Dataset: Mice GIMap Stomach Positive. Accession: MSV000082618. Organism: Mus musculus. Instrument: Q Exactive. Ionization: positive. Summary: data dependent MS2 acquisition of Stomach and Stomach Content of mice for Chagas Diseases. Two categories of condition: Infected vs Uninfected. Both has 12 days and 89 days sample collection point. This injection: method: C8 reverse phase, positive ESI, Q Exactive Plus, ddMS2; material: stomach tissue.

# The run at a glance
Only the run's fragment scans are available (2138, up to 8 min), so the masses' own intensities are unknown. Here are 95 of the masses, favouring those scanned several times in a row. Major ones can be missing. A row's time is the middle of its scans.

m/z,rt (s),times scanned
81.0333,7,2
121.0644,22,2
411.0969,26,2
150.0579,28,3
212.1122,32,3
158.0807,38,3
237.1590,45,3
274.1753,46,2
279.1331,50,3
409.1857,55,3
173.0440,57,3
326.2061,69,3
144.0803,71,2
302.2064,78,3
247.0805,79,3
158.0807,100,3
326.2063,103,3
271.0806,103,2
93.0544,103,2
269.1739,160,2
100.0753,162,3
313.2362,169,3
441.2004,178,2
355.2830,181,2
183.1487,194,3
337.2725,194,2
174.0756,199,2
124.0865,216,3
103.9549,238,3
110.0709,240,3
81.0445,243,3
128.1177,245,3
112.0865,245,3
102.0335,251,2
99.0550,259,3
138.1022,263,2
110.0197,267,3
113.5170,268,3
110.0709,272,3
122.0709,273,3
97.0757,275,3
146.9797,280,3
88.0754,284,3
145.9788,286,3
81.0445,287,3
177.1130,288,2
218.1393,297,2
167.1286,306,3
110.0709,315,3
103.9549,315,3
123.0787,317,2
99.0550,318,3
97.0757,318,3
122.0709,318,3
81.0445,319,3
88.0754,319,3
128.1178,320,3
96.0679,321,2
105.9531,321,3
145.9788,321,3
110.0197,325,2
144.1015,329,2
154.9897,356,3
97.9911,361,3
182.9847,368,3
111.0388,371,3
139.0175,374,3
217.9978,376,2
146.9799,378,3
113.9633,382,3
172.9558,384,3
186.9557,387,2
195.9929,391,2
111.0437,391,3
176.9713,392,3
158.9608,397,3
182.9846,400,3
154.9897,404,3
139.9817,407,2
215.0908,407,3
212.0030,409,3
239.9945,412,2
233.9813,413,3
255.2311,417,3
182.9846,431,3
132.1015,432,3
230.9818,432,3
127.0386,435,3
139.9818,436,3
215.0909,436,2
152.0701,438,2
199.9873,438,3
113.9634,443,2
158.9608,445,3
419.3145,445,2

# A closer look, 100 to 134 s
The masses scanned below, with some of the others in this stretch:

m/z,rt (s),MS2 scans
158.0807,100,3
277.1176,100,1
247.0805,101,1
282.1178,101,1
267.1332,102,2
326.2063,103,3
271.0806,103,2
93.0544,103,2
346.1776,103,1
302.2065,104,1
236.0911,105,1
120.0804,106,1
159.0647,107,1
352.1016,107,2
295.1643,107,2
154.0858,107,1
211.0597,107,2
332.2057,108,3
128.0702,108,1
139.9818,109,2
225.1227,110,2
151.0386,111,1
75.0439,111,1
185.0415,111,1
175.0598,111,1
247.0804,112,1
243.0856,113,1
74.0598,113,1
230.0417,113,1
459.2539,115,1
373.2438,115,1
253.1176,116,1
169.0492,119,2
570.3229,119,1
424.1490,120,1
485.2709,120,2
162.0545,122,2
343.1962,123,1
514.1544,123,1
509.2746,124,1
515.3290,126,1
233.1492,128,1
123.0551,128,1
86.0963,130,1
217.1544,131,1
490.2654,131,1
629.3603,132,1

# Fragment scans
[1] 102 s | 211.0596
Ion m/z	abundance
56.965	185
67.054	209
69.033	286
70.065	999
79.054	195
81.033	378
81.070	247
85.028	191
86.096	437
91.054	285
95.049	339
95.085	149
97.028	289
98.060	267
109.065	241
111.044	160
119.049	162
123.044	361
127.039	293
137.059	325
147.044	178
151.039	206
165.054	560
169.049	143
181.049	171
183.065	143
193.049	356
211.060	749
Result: Mass differences fit H2O to 193.049, CH2O2 to 165.054, C2H4O2 to 151.039, C2H2O3 to 137.059. Low-mass fragments fit 169.049 C8H9O4+, 137.059 C8H9O2+, 127.039 C6H7O3+, 123.044 C7H7O2+, 111.044 C6H7O2+, 109.065 C7H9O+, 97.028 C5H5O2+, 95.049 C6H7O+, 91.054 C7H7+, 85.028 C4H5O2+, 81.070 C6H9+, 81.033 C5H5O+, 79.054 C6H7+, 69.033 C4H5O+, 67.054 C5H7+. Possible markers: 91.054 (benzyl or tropylium).

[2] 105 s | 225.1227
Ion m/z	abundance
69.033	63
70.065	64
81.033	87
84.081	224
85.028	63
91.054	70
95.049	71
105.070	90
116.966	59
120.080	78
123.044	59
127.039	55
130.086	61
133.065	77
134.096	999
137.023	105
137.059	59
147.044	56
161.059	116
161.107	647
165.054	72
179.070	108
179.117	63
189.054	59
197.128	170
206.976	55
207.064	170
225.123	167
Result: Composition C11H17N2O3+; not identified further. (p = 0.96).
Fragment ions:
m/z 69.033 C4H5O+
m/z 70.065 C4H8N+
m/z 81.033 C5H5O+
m/z 84.081 C5H10N+
m/z 85.028 C4H5O2+
m/z 91.054 C7H7+
m/z 95.049 C6H7O+
m/z 105.070 C8H9+
m/z 120.080 C8H10N+
m/z 123.044 C7H7O2+
m/z 127.039 C6H7O3+ (loss of C5H10N2)
m/z 130.086 C6H12NO2+ (loss of C5H5NO)
m/z 133.065 C9H9O+ (loss of C2H8N2O2)
m/z 134.096 C9H12N+ (loss of C2H5NO3)
m/z 137.023 C7H5O3+ (loss of C4H12N2)
m/z 137.059 C8H9O2+ (loss of C3H8N2O)
m/z 147.044 C9H7O2+
m/z 161.059 C10H9O2+
m/z 161.107 C10H13N2+ (loss of CH2O2 + H2O)
m/z 165.054 C9H9O3+ (loss of C2H8N2)
m/z 179.070 C10H11O3+ (loss of CH6N2)
m/z 179.117 C10H15N2O+ (loss of CH2O2)
m/z 197.128 C10H17N2O2+ (loss of CO)
m/z 225.123 C11H17N2O3+ (precursor)

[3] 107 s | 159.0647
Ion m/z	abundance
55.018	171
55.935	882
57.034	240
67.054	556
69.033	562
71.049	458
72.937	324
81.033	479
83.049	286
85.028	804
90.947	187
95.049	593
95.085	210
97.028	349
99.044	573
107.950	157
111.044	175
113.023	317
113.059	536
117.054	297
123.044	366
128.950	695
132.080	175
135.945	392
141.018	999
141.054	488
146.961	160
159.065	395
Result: Composition C7H11O4+; not identified further. (p = 0.99).
Fragment ions:
m/z 55.018 C3H3O+
m/z 57.034 C3H5O+
m/z 67.054 C5H7+ (loss of C2H4O4)
m/z 69.033 C4H5O+ (loss of C3H6O3)
m/z 71.049 C4H7O+ (loss of C3H4O3)
m/z 81.033 C5H5O+ (loss of C2H6O3)
m/z 83.049 C5H7O+ (loss of C2H4O3)
m/z 85.028 C4H5O2+ (loss of C3H6O2)
m/z 95.049 C6H7O+ (loss of CH2O2 + H2O)
m/z 97.028 C5H5O2+ (loss of C2H6O2)
m/z 99.044 C5H7O2+ (loss of C2H4O2)
m/z 111.044 C6H7O2+ (loss of CH4O2)
m/z 113.023 C5H5O3+ (loss of C2H6O)
m/z 113.059 C6H9O2+ (loss of CH2O2)
m/z 117.054 C5H9O3+ (loss of C2H2O)
m/z 123.044 C7H7O2+ (loss of 2 H2O)
m/z 141.054 C7H9O3+ (loss of H2O)
m/z 159.065 C7H11O4+ (precursor)

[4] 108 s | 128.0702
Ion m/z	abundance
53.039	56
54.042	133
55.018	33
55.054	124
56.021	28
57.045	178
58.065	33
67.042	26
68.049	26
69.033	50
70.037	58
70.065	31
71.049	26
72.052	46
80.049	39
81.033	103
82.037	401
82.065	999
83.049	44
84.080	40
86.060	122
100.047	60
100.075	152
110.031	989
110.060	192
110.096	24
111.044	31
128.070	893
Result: Composition C6H10NO2+; not identified further.

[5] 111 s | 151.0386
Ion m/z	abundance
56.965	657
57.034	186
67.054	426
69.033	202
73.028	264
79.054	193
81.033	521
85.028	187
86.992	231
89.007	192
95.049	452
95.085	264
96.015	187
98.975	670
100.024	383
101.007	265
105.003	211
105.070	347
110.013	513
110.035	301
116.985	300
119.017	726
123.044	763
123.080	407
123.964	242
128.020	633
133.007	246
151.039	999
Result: Composition C8H7O3+; not identified further. This ion alone may not settle the call.

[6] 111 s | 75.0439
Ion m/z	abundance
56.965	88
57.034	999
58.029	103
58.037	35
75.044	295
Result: Likely formula C3H6O2 ([M+H]+, ion C3H7O2+). (p = 0.98).
Ranked candidates:
propionate, CCC(=O)O as [M+H]+ 0.21
Reuterin, O=CCCO as [M+H]+ 0.13
Hydroxyacetone, CC(=O)CO as [M+H]+ 0.11
Glycerol, OCC(O)CO as [M+H-H2O]+ 0.05
not listed 0.50
Fragment ions:
m/z 57.034 C3H5O+ (loss of H2O)
m/z 75.044 C3H7O2+ (precursor)

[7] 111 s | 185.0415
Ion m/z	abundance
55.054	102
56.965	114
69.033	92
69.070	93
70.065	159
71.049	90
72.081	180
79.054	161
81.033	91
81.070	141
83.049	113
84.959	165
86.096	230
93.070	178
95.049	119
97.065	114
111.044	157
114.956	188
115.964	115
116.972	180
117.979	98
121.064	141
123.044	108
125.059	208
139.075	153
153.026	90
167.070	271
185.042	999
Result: Low-mass fragments fit 83.049 C5H7O+, 71.049 C4H7O+, 69.033 C4H5O+, 55.054 C4H7+.

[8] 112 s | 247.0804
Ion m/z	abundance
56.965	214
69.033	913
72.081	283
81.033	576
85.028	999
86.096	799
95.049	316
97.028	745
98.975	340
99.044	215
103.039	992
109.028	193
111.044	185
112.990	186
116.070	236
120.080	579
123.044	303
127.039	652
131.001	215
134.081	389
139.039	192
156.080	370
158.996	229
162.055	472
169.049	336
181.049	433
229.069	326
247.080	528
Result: Mass differences fit H2O to 229.069, C6H10O5 to 85.028. Low-mass fragments fit 169.049 C8H9O4+, 139.039 C7H7O3+, 127.039 C6H7O3+, 123.044 C7H7O2+, 120.080 C8H10N+, 116.070 C5H10NO2+, 111.044 C6H7O2+, 109.028 C6H5O2+, 103.039 C4H7O3+, 99.044 C5H7O2+, 97.028 C5H5O2+, 95.049 C6H7O+, 85.028 C4H5O2+, 81.033 C5H5O+, 72.081 C4H10N+, 69.033 C4H5O+. Possible markers: 120.080 (phenylalanine immonium).

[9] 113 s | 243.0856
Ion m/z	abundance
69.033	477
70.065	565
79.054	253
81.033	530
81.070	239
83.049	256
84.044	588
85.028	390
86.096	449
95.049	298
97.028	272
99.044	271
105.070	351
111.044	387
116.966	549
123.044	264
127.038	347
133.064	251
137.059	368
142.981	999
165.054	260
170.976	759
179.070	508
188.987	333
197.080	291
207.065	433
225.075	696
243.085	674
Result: Mass differences fit H2O to 225.075, 2 H2O to 207.065, CH2O2 + H2O to 179.070, C6H10O5 to 81.033. Low-mass fragments fit 137.059 C8H9O2+, 127.038 C6H7O3+, 123.044 C7H7O2+, 111.044 C6H7O2+, 105.070 C8H9+, 99.044 C5H7O2+, 97.028 C5H5O2+, 95.049 C6H7O+, 85.028 C4H5O2+, 84.044 C4H6NO+, 83.049 C5H7O+, 81.070 C6H9+, 81.033 C5H5O+, 79.054 C6H7+, 70.065 C4H8N+, 69.033 C4H5O+. Possible markers: 84.044 (glutamate or glutamine fragment), 70.065 (proline immonium).

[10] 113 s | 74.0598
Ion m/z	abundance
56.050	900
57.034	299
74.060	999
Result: Tentatively Aminoacetone, CC(=O)CN (C3H7NO, [M+H]+). (p = 0.52).
Ranked candidates for C3H7NO [M+H]+:
Aminoacetone, CC(=O)CN 0.52
not listed 0.48
Fragment ions:
m/z 56.050 C3H6N+ (loss of H2O)
m/z 57.034 C3H5O+ (loss of NH3)
m/z 74.060 C3H8NO+ (precursor)

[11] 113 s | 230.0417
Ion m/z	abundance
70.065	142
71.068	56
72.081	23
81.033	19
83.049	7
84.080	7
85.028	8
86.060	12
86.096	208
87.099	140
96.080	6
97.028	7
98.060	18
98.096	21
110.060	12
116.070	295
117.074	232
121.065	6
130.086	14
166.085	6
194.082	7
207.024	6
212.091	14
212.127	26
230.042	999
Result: Best ion formula, uncertain: C10H9NNaO4+. This ion alone may not settle the call.

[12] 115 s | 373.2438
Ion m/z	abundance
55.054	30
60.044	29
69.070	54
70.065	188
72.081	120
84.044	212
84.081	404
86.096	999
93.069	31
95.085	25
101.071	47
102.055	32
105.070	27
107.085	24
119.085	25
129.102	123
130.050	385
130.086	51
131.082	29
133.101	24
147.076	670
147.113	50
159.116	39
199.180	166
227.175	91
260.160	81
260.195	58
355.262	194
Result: [M+H]+ of C17H32N4O5; a weak lead is Ile-Ile-Gln, CCC(C)C(N)C(=O)NC(C(=O)NC(CCC(N)=O)C(=O)O)C(C)CC or something close to it. (p = 0.52).
Ranked candidates for C17H32N4O5 [M+H]+:
Ile-Ile-Gln, CCC(C)C(N)C(=O)NC(C(=O)NC(CCC(N)=O)C(=O)O)C(C)CC 0.16
Ile-Leu-Gln, CCC(C)C(N)C(=O)NC(CC(C)C)C(=O)NC(CCC(N)=O)C(=O)O 0.05
Leu-Ile-Gln, CCC(C)C(NC(=O)C(N)CC(C)C)C(=O)NC(CCC(N)=O)C(=O)O 0.04
Leu-Leu-Gln, CC(C)CC(N)C(=O)NC(CC(C)C)C(=O)NC(CCC(N)=O)C(=O)O 0.04
not listed 0.71
Fragment ions:
m/z 69.070 C5H9+
m/z 70.065 C4H8N+
m/z 72.081 C4H10N+
m/z 84.044 C4H6NO+
m/z 84.081 C5H10N+
m/z 86.096 C5H12N+
m/z 101.071 C4H9N2O+
m/z 129.102 C6H13N2O+
m/z 130.050 C5H8NO3+
m/z 130.086 C6H12NO2+
m/z 147.076 C5H11N2O3+
m/z 147.113 C6H15N2O2+
m/z 199.180 C11H23N2O+
m/z 227.175 C12H23N2O2+
m/z 260.160 C11H22N3O4+

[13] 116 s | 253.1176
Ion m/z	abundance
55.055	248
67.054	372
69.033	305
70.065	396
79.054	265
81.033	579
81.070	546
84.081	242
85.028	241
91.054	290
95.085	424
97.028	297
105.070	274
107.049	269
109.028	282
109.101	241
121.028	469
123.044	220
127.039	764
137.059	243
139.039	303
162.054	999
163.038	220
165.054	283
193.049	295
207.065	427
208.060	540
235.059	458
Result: [M+H]+ of C12H16N2O4; a weak lead is Ser-phe, NC(CO)C(=O)NC(Cc1ccccc1)C(=O)O or something close to it. This scan alone may not settle the call. (p = 0.66).
Fragment ions:
m/z 55.055 C4H7+
m/z 67.054 C5H7+
m/z 69.033 C4H5O+
m/z 70.065 C4H8N+
m/z 79.054 C6H7+
m/z 81.033 C5H5O+
m/z 81.070 C6H9+
m/z 84.081 C5H10N+
m/z 85.028 C4H5O2+
m/z 91.054 C7H7+
m/z 95.085 C7H11+
m/z 97.028 C5H5O2+
m/z 105.070 C8H9+
m/z 107.049 C7H7O+
m/z 109.028 C6H5O2+
m/z 109.101 C8H13+
m/z 121.028 C7H5O2+
m/z 123.044 C7H7O2+
m/z 127.039 C6H7O3+
m/z 137.059 C8H9O2+
m/z 139.039 C7H7O3+
m/z 162.054 C9H8NO2+ (loss of C3H9NO2)
m/z 163.038 C9H7O3+ (loss of C3H10N2O)
m/z 165.054 C9H9O3+ (loss of C3H8N2O)
m/z 193.049 C10H9O4+ (loss of C2H8N2)
m/z 207.065 C11H11O4+ (loss of CH6N2)
m/z 208.060 C10H10NO4+ (loss of C2H7N)

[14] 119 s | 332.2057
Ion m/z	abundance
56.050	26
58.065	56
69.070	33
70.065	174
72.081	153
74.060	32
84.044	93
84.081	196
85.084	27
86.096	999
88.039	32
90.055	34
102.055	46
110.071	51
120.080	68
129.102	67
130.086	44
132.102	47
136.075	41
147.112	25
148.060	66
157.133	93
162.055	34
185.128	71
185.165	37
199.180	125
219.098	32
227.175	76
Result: Best ion formula, uncertain: C16H30NO6+. This scan alone may not settle the call. (p = 0.69).
Fragment ions:
m/z 58.065 C3H8N+
m/z 70.065 C4H8N+
m/z 72.081 C4H10N+
m/z 84.044 C4H6NO+
m/z 84.081 C5H10N+
m/z 86.096 C5H12N+
m/z 102.055 C4H8NO2+
m/z 120.080 C8H10N+
m/z 130.086 C6H12NO2+
m/z 132.102 C6H14NO2+
m/z 136.075 C8H10NO+
m/z 148.060 C5H10NO4+

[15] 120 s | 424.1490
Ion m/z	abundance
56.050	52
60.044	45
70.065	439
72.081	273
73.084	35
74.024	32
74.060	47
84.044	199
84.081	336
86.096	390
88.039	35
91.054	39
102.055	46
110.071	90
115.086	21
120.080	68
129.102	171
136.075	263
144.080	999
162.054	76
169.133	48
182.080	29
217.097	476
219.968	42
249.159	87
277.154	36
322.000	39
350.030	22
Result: Ranked ion formulas (unconfirmed): C22H22N3O6+, score 0.80. The first would be C22H21N3O6 as [M+H]+. If C22H22N3O6+: assigned ions: 217.097 C12H13N2O2+, 162.054 C9H8NO2+, 144.080 C10H10N+, 136.075 C8H10NO+, 129.102 C6H13N2O+, 120.080 C8H10N+, 110.071 C5H8N3+, 102.055 C4H8NO2+, 86.096 C5H12N+, 84.081 C5H10N+, 84.044 C4H6NO+, 74.060 C3H8NO+, 72.081 C4H10N+, 70.065 C4H8N+, 60.044 C2H6NO+, 56.050 C3H6N+.

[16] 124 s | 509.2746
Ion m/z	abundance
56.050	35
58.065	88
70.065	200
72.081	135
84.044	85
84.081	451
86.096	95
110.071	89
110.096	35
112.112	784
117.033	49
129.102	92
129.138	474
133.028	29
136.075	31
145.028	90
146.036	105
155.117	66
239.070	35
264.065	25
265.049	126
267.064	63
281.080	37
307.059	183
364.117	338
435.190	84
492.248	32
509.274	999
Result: Best ion formula, uncertain: C28H37N4O5+. (p = 0.69).
Fragment ions:
m/z 56.050 C3H6N+
m/z 58.065 C3H8N+
m/z 70.065 C4H8N+
m/z 72.081 C4H10N+
m/z 84.044 C4H6NO+
m/z 84.081 C5H10N+
m/z 86.096 C5H12N+
m/z 110.071 C5H8N3+
m/z 110.096 C7H12N+
m/z 112.112 C7H14N+
m/z 117.033 C8H5O+
m/z 129.102 C6H13N2O+
m/z 129.138 C7H17N2+
m/z 145.028 C9H5O2+
m/z 146.036 C9H6O2+•
m/z 155.117 C8H15N2O+
m/z 239.070 C15H11O3+
m/z 265.049 C16H9O4+
m/z 267.064 C16H11O4+
m/z 281.080 C17H13O4+
m/z 307.059 C18H11O5+
m/z 364.117 C21H18NO5+
m/z 435.190 C25H27N2O5+ (loss of C3H10N2)
m/z 492.248 C28H34N3O5+ (loss of NH3)
m/z 509.274 C28H37N4O5+ (precursor)

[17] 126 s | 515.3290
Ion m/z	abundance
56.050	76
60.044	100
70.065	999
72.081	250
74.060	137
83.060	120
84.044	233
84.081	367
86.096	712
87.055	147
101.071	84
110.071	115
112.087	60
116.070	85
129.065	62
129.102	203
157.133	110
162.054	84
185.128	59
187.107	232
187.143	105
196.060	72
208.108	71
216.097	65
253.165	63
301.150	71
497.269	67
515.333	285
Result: Low-mass fragments fit 157.133 C8H17N2O+, 129.102 C6H13N2O+, 129.065 C5H9N2O2+, 116.070 C5H10NO2+, 112.087 C5H10N3+, 110.071 C5H8N3+, 101.071 C4H9N2O+, 87.055 C3H7N2O+, 86.096 C5H12N+, 84.081 C5H10N+, 84.044 C4H6NO+, 83.060 C4H7N2+, 74.060 C3H8NO+, 72.081 C4H10N+, 70.065 C4H8N+, 60.044 C2H6NO+, 56.050 C3H6N+. Possible markers: 86.096 (leucine or isoleucine immonium), 84.081 (lysine or pipecolate immonium), 84.044 (glutamate or glutamine fragment).

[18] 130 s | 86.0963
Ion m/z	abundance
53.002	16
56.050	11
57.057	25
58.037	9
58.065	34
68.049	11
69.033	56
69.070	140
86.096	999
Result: Likely formula C5H11N ([M+H]+, ion C5H12N+). (p = 0.80).
Ranked candidates for C5H11N [M+H]+:
pentan-2-imine, CCCC(C)=N 0.07
Piperidine, C1CCNCC1 0.07
not listed 0.86
Fragment ions:
m/z 56.050 C3H6N+ (loss of C2H6)
m/z 58.065 C3H8N+ (loss of C2H4)
m/z 69.070 C5H9+ (loss of NH3)
m/z 86.096 C5H12N+ (precursor)

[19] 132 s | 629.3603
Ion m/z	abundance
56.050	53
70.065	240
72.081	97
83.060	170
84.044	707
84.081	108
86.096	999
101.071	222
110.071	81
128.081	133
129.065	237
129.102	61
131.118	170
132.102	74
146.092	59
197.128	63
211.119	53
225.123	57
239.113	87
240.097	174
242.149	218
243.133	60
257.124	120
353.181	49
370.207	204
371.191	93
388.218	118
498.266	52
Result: Likely formula C27H48N8O9 ([M+H]+, ion C27H49N8O9+). (p = 0.88).
Fragment ions:
m/z 56.050 C3H6N+
m/z 70.065 C4H8N+
m/z 72.081 C4H10N+
m/z 83.060 C4H7N2+
m/z 84.044 C4H6NO+
m/z 84.081 C5H10N+
m/z 86.096 C5H12N+
m/z 101.071 C4H9N2O+
m/z 110.071 C5H8N3+
m/z 128.081 C5H10N3O+
m/z 129.065 C5H9N2O2+
m/z 129.102 C6H13N2O+
m/z 131.118 C6H15N2O+
m/z 132.102 C6H14NO2+
m/z 146.092 C5H12N3O2+
m/z 197.128 C10H17N2O2+
m/z 211.119 C9H15N4O2+
m/z 225.123 C11H17N2O3+
m/z 239.113 C10H15N4O3+
m/z 240.097 C10H14N3O4+
m/z 242.149 C11H20N3O3+
m/z 243.133 C11H19N2O4+
m/z 257.124 C10H17N4O4+
m/z 371.191 C16H27N4O6+
m/z 388.218 C16H30N5O6+
m/z 498.266 C21H36N7O7+

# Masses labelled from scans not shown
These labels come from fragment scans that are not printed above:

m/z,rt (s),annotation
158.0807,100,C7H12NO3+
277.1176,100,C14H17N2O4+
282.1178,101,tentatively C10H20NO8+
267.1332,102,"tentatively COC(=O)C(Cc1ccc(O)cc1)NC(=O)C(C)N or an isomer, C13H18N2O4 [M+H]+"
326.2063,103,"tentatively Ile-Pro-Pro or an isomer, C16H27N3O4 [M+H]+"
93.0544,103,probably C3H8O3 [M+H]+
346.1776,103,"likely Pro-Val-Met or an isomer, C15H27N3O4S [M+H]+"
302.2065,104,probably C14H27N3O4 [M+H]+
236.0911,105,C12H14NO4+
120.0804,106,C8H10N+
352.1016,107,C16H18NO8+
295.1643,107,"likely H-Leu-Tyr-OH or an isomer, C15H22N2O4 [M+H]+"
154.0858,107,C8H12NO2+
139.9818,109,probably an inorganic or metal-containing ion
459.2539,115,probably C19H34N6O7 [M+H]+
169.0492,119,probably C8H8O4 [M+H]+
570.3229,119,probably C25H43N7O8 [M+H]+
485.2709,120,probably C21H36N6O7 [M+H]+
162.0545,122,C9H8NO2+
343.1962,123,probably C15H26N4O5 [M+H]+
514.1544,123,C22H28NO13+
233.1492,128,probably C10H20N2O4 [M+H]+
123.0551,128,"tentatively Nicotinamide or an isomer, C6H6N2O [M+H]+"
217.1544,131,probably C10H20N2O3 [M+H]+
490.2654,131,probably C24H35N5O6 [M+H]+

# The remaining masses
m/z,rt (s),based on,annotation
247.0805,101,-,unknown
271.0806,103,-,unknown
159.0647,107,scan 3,C7H11O4+
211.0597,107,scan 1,unknown
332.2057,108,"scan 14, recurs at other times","tentatively C16H30NO6+ (perhaps background, or a peak's tail)"
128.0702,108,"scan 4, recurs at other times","probably C6H10NO2+ (perhaps background, or a peak's tail)"
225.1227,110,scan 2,C11H17N2O3+
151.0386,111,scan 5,probably C8H7O3+
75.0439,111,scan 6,probably C3H6O2 [M+H]+
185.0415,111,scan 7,unknown
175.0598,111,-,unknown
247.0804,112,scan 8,unknown
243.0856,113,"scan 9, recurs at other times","unknown (perhaps background, or a peak's tail)"
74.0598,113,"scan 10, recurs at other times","tentatively Aminoacetone, C3H7NO [M+H]+ (perhaps background, or a peak's tail)"
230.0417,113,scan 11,tentatively C10H9NNaO4+
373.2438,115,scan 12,"tentatively Ile-Ile-Gln or an isomer, C17H32N4O5 [M+H]+"
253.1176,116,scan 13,"tentatively Ser-phe or an isomer, C12H16N2O4 [M+H]+"
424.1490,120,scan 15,unknown
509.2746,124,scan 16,tentatively C28H37N4O5+
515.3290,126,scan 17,unknown
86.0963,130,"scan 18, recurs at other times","probably C5H11N [M+H]+ (perhaps background, or a peak's tail)"
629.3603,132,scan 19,probably C27H48N8O9 [M+H]+